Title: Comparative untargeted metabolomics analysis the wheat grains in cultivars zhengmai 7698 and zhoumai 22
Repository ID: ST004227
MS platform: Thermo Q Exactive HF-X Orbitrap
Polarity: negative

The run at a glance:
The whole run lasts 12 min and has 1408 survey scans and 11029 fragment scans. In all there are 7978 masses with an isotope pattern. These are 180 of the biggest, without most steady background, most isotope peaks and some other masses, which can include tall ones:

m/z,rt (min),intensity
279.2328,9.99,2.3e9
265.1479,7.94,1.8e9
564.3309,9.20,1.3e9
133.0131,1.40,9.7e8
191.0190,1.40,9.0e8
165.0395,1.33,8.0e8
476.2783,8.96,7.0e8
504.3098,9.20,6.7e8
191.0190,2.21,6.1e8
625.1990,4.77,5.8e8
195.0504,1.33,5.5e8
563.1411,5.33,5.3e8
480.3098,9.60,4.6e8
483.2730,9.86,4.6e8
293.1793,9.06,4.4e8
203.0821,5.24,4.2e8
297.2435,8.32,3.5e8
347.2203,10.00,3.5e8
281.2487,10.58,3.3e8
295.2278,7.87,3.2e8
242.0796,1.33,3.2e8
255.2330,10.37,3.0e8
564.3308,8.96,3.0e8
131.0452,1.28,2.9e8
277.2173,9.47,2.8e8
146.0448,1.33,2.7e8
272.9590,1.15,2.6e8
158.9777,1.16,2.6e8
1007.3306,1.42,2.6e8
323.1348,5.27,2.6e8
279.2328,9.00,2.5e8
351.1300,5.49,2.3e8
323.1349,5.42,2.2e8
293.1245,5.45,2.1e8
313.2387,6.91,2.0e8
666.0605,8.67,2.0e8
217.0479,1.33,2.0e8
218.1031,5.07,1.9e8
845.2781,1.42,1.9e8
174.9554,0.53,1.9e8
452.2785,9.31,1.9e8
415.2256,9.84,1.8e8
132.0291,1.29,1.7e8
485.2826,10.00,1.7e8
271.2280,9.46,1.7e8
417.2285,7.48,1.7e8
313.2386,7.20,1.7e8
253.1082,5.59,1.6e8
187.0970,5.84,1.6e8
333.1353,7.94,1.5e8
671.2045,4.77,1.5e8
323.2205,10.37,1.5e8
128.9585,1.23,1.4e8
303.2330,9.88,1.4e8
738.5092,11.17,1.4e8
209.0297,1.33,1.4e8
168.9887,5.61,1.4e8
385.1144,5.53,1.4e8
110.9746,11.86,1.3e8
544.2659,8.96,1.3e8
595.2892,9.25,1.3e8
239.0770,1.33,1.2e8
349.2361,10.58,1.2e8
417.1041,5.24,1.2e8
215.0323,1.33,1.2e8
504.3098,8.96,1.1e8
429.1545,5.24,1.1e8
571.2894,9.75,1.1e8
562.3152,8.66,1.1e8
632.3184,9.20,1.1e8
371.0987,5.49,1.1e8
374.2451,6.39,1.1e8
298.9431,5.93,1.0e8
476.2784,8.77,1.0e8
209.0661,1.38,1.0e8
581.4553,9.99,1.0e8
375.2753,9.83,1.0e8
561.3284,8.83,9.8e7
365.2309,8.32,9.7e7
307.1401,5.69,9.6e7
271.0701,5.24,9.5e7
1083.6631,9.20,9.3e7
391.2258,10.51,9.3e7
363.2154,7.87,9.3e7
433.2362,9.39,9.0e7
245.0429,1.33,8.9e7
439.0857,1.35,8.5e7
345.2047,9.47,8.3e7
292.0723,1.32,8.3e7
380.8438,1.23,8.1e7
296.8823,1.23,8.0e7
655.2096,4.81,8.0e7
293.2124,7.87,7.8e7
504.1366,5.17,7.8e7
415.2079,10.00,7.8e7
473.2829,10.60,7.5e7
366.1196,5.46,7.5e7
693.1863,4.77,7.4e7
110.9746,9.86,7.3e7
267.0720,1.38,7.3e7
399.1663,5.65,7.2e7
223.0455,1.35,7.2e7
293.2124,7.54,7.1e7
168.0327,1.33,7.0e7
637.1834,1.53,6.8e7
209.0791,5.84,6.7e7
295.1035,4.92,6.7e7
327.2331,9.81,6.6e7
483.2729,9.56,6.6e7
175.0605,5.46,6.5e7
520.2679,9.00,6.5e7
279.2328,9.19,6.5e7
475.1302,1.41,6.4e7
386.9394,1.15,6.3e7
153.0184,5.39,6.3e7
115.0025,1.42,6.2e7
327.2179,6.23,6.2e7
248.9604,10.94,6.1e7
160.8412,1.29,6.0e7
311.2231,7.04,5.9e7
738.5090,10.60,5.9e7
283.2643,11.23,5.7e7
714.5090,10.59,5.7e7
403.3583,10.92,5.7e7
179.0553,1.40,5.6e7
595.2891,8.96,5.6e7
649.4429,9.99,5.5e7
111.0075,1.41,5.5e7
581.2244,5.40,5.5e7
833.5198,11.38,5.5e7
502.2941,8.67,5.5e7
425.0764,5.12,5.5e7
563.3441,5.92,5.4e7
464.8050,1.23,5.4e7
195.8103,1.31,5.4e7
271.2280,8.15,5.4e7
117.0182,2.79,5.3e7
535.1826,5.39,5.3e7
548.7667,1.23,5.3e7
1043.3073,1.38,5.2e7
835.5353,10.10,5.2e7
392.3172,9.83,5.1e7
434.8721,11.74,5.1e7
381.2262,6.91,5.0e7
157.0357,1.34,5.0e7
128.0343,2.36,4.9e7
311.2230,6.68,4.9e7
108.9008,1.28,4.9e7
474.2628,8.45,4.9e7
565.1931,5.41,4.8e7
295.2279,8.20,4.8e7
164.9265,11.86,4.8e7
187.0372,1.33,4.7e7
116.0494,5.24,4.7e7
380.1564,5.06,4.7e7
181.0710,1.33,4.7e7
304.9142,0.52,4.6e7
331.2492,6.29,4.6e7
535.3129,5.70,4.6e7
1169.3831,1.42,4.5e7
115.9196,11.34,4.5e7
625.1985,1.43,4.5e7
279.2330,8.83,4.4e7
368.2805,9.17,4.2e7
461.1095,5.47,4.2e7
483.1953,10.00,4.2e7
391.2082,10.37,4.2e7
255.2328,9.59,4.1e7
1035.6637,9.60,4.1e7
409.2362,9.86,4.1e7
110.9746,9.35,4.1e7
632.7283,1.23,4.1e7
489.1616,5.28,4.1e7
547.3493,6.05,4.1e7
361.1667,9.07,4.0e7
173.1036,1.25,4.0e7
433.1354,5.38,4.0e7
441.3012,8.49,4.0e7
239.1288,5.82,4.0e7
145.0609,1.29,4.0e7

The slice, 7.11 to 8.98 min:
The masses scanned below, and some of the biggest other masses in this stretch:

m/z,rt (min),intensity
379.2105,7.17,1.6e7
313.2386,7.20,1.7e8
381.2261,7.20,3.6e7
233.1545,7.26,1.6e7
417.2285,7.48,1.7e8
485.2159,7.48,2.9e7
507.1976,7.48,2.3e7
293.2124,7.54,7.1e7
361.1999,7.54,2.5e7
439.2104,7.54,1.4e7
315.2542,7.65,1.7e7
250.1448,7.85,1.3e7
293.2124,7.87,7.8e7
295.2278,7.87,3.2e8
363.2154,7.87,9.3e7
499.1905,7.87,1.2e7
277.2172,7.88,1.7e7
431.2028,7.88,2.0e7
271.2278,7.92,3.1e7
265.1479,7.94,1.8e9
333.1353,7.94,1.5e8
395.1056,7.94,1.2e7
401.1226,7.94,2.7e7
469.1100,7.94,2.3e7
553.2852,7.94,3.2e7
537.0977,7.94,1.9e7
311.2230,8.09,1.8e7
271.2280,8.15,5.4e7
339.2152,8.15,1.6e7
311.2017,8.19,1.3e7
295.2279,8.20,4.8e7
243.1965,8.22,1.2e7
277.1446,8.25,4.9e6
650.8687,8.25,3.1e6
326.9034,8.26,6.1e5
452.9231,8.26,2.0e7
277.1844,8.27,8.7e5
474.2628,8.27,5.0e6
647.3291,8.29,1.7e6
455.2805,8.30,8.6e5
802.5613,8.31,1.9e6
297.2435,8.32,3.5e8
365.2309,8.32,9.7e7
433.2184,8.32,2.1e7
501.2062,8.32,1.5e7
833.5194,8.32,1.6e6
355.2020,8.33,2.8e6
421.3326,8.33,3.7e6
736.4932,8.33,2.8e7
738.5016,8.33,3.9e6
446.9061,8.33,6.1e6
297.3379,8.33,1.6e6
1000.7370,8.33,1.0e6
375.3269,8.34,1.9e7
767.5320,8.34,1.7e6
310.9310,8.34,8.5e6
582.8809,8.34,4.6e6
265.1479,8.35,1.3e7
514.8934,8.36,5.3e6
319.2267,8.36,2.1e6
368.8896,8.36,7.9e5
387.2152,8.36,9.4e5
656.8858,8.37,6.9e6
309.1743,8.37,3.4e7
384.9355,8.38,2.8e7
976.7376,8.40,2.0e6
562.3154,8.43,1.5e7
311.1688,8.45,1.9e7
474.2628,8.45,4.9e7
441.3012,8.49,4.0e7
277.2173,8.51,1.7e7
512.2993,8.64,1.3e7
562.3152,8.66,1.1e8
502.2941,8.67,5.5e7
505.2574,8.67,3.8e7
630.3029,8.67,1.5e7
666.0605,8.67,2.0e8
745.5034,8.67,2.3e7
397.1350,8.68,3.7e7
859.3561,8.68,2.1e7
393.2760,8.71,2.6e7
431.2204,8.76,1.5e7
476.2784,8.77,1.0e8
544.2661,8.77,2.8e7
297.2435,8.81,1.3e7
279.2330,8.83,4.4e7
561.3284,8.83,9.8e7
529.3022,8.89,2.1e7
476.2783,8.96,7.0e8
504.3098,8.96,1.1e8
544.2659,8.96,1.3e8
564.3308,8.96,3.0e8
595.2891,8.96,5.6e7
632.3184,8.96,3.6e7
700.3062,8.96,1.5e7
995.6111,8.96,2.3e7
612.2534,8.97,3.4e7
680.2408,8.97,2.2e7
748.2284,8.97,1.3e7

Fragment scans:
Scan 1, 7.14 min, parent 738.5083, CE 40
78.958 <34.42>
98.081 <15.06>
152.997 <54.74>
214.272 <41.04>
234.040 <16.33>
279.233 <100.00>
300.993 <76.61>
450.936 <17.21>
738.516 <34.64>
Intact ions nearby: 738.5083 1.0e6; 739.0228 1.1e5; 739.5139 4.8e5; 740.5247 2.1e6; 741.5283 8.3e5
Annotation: Composition C41H73NO8P-; not identified further. A better scan would help confirm this.

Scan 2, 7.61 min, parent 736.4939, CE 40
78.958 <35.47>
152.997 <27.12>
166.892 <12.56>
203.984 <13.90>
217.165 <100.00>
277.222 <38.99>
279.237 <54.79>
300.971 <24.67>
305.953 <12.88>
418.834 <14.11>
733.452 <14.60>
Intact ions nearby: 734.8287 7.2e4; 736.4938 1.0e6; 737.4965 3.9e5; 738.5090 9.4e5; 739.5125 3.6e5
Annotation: C41H71NO8P-; most likely C41H72NO8P as [M-H]-. No structure assigned. Some main peaks are unassigned, so the spectrum may be mixed.

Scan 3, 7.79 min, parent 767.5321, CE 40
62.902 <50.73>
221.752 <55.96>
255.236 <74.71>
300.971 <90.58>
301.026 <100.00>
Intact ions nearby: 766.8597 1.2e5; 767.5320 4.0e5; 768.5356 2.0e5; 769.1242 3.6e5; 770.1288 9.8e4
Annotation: Tentative composition C43H75O11-. Some main peaks are unassigned, so the spectrum may be mixed.

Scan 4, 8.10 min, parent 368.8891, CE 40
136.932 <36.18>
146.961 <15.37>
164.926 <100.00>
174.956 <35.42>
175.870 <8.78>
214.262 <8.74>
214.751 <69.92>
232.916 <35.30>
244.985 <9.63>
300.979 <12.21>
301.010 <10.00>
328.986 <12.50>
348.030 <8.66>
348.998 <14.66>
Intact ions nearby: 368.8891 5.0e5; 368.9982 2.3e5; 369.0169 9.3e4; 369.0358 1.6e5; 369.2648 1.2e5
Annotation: Reads as inorganic or metal-containing ion. Confidence 0.80. The spectrum may be mixed.

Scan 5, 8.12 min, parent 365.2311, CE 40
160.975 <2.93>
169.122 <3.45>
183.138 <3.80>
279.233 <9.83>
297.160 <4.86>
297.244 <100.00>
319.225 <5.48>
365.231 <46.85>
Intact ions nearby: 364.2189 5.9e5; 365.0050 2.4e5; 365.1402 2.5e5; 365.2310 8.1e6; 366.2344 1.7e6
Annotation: Composition C19H34NaO5-; not identified further. Another ion of the same compound would help confirm this.

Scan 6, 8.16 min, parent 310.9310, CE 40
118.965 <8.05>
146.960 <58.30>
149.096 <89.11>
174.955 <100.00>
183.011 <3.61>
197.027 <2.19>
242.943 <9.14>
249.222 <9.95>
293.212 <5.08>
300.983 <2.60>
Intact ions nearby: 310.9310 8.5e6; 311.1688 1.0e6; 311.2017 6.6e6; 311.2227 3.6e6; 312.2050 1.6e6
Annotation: Reads as inorganic or metal-containing ion. Confidence 0.80. The spectrum may be mixed.

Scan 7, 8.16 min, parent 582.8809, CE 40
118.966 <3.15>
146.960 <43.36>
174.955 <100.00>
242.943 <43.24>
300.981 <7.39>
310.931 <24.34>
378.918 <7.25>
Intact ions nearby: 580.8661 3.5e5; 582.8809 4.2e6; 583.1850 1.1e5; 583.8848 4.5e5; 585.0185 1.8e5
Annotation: Reads as inorganic or metal-containing ion. Confidence 0.80.

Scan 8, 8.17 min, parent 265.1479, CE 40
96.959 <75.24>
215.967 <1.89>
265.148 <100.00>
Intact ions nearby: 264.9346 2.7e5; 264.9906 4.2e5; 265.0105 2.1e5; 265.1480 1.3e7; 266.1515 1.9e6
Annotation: Ranked ion formulas (unconfirmed): C12H25O4S-, score 0.85. Top candidate: [M-H]- of C12H26O4S. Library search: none.

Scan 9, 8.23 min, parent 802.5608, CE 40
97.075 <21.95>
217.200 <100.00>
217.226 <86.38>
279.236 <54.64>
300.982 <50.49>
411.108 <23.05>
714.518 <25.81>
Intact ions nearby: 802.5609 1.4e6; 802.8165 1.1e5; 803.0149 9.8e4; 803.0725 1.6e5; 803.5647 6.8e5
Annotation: Composition C43H81NO10P-; not identified further. Some main peaks are unassigned, so the spectrum may be mixed.

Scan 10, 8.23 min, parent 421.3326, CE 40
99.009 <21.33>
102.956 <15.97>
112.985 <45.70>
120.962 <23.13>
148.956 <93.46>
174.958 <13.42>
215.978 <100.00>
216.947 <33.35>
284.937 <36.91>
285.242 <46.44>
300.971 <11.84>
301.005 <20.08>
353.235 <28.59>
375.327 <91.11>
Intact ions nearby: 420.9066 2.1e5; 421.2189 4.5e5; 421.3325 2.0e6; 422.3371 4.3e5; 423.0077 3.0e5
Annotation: Composition C26H45O4-; not identified further. Another ion of the same compound would help confirm this. Some main peaks are unassigned, so the spectrum may be mixed.

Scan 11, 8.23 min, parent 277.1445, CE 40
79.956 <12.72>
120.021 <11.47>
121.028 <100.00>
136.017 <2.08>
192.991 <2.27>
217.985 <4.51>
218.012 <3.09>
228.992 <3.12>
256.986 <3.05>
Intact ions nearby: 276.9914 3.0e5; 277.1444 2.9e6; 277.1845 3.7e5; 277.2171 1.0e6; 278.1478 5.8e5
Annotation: Ranked ion formulas (unconfirmed): C16H21O4-, score 0.89. Top candidate: [M-H]- of C16H22O4. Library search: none.

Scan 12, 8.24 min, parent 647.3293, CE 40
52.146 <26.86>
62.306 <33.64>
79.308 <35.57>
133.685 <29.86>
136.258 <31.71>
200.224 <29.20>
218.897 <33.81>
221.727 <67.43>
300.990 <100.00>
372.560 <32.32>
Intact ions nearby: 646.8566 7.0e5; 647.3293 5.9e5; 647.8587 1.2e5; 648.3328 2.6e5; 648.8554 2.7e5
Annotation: Tentative composition C31H51O14-. Another ion of the same compound would help confirm this. Some main peaks are unassigned, so the spectrum may be mixed. The spectrum may be mixed.

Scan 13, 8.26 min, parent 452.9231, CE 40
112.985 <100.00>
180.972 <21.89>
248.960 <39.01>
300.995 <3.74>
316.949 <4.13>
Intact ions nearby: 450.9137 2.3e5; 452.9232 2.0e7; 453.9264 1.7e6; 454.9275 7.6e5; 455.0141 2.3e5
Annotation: Reads as inorganic or metal-containing ion. Confidence 0.80.

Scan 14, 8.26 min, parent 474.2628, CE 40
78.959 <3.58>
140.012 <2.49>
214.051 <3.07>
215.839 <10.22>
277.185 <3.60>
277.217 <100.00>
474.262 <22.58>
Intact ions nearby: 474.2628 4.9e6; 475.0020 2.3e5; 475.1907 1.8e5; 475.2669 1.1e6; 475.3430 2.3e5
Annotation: Composition C23H41NO7P-; not identified further. A better scan would help confirm this.

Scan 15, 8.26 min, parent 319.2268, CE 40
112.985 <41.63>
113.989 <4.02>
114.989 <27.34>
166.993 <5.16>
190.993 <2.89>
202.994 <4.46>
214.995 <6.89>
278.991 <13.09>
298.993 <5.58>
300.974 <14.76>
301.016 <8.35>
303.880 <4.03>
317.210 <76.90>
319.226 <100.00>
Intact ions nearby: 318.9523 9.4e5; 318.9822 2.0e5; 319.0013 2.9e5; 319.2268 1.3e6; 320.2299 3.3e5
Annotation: Tentative composition C20H31O3-. The spectrum may be mixed.

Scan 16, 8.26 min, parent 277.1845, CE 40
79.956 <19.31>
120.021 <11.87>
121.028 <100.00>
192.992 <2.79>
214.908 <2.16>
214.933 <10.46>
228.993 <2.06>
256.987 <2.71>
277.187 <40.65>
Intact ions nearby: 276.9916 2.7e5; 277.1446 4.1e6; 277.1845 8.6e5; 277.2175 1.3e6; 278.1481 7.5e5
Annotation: Ranked ion formulas (unconfirmed): C14H29O3S-, score 0.45. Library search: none. The spectrum may be mixed.

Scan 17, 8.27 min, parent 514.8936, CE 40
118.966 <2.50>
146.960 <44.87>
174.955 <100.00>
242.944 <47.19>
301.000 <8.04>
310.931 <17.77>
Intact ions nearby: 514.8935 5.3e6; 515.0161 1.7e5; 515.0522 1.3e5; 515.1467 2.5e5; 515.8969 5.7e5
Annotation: Reads as inorganic or metal-containing ion. A better scan would help confirm this. Confidence 0.78.

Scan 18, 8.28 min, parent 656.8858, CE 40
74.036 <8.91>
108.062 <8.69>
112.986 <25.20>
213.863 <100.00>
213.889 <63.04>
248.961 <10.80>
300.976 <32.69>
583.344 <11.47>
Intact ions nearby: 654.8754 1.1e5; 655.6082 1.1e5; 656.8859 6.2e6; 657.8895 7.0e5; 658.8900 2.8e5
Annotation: Reads as inorganic or metal-containing ion. Confidence 0.80.

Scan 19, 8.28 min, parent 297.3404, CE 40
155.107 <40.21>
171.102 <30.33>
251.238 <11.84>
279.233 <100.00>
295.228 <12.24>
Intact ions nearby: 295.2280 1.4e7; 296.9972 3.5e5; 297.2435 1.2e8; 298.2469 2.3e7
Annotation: No formula scored well. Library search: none. The spectrum may be mixed.

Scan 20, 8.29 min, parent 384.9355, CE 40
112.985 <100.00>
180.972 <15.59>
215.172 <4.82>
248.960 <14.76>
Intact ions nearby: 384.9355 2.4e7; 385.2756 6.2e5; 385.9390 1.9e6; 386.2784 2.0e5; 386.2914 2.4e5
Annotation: Likely salt cluster ion: C6O6F9Na2-. Confidence 0.96.

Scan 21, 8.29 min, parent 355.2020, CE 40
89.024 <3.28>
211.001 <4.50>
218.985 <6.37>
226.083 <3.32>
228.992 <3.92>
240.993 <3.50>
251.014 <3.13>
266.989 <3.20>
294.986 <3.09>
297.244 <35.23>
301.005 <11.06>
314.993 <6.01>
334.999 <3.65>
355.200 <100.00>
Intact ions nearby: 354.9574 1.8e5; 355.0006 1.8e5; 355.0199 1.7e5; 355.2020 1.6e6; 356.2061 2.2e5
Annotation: Elutes with scan 15, and together they fit one molecule, C20H32O3, as [M-H]- there and [M+Cl]- here. From this scan alone: No formula scored well. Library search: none.

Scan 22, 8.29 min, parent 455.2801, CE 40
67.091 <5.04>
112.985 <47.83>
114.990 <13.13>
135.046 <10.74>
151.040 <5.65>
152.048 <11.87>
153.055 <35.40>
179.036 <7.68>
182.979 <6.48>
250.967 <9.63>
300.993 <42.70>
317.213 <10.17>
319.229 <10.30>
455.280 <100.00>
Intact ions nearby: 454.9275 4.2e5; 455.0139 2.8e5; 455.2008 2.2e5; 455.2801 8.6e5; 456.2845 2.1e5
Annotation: Tentative composition C28H39O5-. The spectrum may be mixed.

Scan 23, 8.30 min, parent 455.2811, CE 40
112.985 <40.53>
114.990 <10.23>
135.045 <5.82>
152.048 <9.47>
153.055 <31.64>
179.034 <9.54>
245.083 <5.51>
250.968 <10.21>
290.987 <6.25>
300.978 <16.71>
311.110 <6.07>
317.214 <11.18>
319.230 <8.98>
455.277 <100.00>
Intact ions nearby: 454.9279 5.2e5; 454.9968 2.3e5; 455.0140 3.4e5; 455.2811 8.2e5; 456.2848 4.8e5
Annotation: Tentative composition C28H39O5-. The spectrum may be mixed.

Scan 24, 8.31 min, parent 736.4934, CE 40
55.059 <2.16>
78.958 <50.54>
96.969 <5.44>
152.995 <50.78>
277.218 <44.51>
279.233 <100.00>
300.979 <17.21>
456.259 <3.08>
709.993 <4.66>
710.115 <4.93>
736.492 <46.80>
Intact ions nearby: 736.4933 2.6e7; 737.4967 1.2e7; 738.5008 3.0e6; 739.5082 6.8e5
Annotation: Tentative composition C41H71NO8P-. A better scan would help confirm this.

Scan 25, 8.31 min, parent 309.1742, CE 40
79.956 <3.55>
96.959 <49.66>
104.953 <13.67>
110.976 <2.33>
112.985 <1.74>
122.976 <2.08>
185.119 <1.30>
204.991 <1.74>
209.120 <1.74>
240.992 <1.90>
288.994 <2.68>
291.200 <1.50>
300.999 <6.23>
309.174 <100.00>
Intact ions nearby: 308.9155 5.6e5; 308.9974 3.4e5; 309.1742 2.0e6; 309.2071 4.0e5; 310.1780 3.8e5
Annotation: Ranked ion formulas (unconfirmed): C14H29O5S-, score 0.16. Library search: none.

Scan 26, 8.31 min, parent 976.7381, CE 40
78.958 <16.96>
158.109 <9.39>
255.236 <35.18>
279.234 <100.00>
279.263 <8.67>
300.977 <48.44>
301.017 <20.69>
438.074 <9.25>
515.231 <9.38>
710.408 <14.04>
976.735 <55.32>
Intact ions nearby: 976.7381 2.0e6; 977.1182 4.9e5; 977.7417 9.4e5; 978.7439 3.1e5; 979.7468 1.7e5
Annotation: Tentative composition C57H103NO9P-.

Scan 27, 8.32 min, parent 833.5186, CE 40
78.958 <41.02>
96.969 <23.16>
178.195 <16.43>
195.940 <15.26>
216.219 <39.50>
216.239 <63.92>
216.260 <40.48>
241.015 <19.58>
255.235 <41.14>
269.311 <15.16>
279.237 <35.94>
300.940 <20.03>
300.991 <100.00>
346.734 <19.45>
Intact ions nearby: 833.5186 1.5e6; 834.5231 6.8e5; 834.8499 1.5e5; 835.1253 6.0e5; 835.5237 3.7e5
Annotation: Tentative composition C43H78O13P-. A better scan would help confirm this.

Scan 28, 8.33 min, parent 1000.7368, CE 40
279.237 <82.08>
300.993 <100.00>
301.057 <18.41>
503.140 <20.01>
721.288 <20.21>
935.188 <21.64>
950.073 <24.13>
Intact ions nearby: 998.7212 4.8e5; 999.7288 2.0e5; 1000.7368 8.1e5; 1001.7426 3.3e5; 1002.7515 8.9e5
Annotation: Tentative composition C59H103NO9P-. A better scan would help confirm this.

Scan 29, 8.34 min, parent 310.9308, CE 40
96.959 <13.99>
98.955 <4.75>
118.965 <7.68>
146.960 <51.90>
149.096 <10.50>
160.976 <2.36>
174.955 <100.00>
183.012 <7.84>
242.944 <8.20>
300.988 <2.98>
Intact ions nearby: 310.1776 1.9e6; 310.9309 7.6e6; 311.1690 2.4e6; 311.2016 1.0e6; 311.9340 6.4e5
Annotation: Reads as inorganic or metal-containing ion. Confidence 0.80.

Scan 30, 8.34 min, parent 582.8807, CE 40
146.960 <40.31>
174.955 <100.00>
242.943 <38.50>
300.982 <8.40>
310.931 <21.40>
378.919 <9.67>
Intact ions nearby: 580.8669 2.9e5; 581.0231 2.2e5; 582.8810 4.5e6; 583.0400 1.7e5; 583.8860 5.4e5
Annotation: Reads as inorganic or metal-containing ion. Confidence 0.80.

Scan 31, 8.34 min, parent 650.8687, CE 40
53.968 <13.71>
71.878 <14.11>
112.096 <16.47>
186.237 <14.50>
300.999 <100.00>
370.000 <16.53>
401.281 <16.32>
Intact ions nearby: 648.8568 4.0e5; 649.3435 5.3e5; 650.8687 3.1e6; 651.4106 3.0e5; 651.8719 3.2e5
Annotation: Reads as inorganic or metal-containing ion. A better scan would help confirm this. Confidence 0.78.

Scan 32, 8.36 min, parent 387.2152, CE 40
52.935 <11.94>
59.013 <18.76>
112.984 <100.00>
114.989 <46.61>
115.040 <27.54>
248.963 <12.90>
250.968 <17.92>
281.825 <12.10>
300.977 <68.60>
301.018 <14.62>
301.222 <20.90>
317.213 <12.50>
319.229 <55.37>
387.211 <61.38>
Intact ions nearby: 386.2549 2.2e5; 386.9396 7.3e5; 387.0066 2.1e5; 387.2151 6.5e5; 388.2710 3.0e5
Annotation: Elutes with scan 15, and together they fit one molecule, C20H32O3, as [M-H]- there and [M-H+HCOONa]- here. That would make the ion C21H32NaO5-.

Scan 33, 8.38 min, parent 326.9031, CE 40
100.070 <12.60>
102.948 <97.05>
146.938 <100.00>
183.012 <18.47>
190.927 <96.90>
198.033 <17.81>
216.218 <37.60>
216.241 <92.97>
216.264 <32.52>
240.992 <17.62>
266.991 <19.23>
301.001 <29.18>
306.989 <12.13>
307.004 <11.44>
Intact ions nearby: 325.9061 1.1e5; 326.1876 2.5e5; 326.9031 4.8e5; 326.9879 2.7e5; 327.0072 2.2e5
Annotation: Reads as inorganic or metal-containing ion. Confidence 0.80. The spectrum may be mixed.

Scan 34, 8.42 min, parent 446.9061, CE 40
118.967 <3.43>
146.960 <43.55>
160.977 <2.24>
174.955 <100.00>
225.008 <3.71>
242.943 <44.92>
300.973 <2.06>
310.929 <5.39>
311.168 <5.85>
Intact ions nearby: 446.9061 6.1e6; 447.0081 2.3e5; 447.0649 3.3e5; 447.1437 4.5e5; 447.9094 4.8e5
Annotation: Reads as inorganic or metal-containing ion. Confidence 0.80.

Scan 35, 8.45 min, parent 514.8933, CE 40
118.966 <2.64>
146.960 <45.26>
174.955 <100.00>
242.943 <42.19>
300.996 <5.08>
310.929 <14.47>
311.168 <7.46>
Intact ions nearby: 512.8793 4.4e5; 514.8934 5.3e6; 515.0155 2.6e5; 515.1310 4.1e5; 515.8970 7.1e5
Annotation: Reads as inorganic or metal-containing ion. A better scan would help confirm this. Confidence 0.78.

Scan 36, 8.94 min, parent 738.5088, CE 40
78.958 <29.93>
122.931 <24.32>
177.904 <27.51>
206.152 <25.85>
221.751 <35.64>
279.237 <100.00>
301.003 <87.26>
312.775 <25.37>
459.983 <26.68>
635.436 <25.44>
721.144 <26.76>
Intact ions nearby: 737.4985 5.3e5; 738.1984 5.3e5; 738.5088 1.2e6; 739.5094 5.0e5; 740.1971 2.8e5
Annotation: Tentative composition C41H73NO8P-. Some main peaks are unassigned, so the spectrum may be mixed.

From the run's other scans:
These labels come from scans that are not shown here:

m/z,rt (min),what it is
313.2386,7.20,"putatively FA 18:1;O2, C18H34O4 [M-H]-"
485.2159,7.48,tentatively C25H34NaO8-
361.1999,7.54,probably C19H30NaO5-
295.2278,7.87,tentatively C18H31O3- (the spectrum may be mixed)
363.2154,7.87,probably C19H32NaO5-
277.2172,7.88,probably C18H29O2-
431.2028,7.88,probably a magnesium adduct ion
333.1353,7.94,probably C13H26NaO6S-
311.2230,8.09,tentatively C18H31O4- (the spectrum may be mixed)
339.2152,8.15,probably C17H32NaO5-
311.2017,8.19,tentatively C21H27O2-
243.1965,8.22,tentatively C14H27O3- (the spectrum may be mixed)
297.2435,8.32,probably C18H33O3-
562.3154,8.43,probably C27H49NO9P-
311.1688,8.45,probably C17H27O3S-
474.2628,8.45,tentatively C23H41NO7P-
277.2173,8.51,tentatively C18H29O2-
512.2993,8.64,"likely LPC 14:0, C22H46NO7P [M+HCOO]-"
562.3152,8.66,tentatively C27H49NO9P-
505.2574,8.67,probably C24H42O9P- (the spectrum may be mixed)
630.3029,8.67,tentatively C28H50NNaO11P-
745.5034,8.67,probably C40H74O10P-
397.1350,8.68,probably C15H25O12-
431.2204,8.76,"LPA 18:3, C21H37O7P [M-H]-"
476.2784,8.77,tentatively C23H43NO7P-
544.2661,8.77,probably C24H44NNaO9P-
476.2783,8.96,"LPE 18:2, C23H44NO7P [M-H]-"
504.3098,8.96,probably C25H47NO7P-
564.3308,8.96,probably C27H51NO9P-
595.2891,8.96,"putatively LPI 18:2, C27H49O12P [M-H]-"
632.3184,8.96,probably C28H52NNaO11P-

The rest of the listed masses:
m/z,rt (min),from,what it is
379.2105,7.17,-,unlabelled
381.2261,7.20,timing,probably [M-H+HCOONa]- of the molecule that gives 313.2386 (putatively FA 18:1;O2)
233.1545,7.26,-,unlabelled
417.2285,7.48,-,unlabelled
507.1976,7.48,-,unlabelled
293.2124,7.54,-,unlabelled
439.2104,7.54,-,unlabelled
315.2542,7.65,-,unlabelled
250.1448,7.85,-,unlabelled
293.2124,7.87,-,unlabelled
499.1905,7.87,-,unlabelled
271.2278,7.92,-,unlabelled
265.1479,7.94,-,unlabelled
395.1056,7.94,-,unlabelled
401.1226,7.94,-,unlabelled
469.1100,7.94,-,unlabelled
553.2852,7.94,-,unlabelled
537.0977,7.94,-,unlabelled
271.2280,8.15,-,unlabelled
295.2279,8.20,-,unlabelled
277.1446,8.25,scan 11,unlabelled
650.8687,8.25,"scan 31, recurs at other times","probably an inorganic or metal-containing ion (perhaps background, or a peak's tail)"
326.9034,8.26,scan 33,probably an inorganic or metal-containing ion
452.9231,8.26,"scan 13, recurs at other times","probably an inorganic or metal-containing ion (perhaps background, or a peak's tail)"
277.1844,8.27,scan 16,unlabelled
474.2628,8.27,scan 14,probably C23H41NO7P-
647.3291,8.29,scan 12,tentatively C31H51O14- (the spectrum may be mixed)
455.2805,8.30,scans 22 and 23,tentatively C28H39O5- (the spectrum may be mixed)
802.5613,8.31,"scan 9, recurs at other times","probably C43H81NO10P- (the spectrum may be mixed) (perhaps background, or a peak's tail)"
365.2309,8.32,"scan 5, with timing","probably C19H34NaO5-, though it may just be [M+HCOO]- of the molecule that gives 319.2267 (tentatively C20H32O3)"
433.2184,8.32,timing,probably [M+CF3COO]- of the molecule that gives 319.2267 (tentatively C20H32O3)
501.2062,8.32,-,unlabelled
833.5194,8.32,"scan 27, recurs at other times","tentatively C43H78O13P- (perhaps background, or a peak's tail)"
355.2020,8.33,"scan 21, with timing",probably [M+Cl]- of the molecule that gives 319.2267 (tentatively C20H32O3)
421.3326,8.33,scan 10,probably C26H45O4- (the spectrum may be mixed)
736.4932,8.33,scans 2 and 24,probably C41H72NO8P [M-H]- (the spectrum may be mixed)
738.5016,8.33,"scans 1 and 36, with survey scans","probably an isotope peak of 736.4932, and not the ion that its scan alone suggests"
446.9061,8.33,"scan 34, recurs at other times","probably an inorganic or metal-containing ion (perhaps background, or a peak's tail)"
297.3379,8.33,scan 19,unlabelled
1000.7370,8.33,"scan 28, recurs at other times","tentatively C59H103NO9P- (perhaps background, or a peak's tail)"
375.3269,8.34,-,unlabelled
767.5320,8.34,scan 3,tentatively C43H75O11- (the spectrum may be mixed)
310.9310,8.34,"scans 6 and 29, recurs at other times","probably an inorganic or metal-containing ion (perhaps background, or a peak's tail)"
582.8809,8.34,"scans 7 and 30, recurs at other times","probably an inorganic or metal-containing ion (perhaps background, or a peak's tail)"
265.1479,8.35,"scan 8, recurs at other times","unlabelled (perhaps background, or a peak's tail)"
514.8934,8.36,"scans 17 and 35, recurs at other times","probably an inorganic or metal-containing ion (perhaps background, or a peak's tail)"
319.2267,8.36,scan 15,"tentatively C20H31O3- (the spectrum may be mixed), which with 355.2020, 387.2152 and 433.2184 fits [M-H]- of C20H32O3"
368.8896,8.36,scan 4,probably an inorganic or metal-containing ion
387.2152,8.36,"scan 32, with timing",probably [M-H+HCOONa]- of the molecule that gives 319.2267 (tentatively C20H32O3)
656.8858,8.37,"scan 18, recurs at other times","probably an inorganic or metal-containing ion (perhaps background, or a peak's tail)"
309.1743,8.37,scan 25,unlabelled
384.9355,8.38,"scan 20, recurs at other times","probably a salt cluster ion (perhaps background, or a peak's tail)"
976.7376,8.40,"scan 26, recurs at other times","tentatively C57H103NO9P- (perhaps background, or a peak's tail)"
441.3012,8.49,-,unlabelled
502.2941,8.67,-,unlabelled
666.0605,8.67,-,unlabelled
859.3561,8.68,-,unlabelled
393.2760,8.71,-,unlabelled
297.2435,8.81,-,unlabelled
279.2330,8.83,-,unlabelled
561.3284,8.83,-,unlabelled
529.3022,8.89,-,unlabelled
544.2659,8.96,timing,probably [M-H+HCOONa]- of the molecule that gives 476.2783 (LPE 18:2)
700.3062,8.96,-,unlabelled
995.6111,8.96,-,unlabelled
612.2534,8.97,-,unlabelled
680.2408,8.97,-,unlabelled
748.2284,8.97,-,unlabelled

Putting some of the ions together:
- At 7.20 min, 2 masses probably come from one molecule, putatively FA 18:1;O2 (C18H34O4): 313.2386 [M-H]- and 381.2261 [M-H+HCOONa]-.
- At 8.36 min, 4 masses probably come from one molecule, C20H32O3: 319.2267 [M-H]-, 355.2020 [M+Cl]-, 387.2152 [M-H+HCOONa]- and 433.2184 [M+CF3COO]-.
- At 8.96 min, 2 masses probably come from one molecule, LPE 18:2 (C23H44NO7P): 476.2783 [M-H]- and 544.2659 [M-H+HCOONa]-.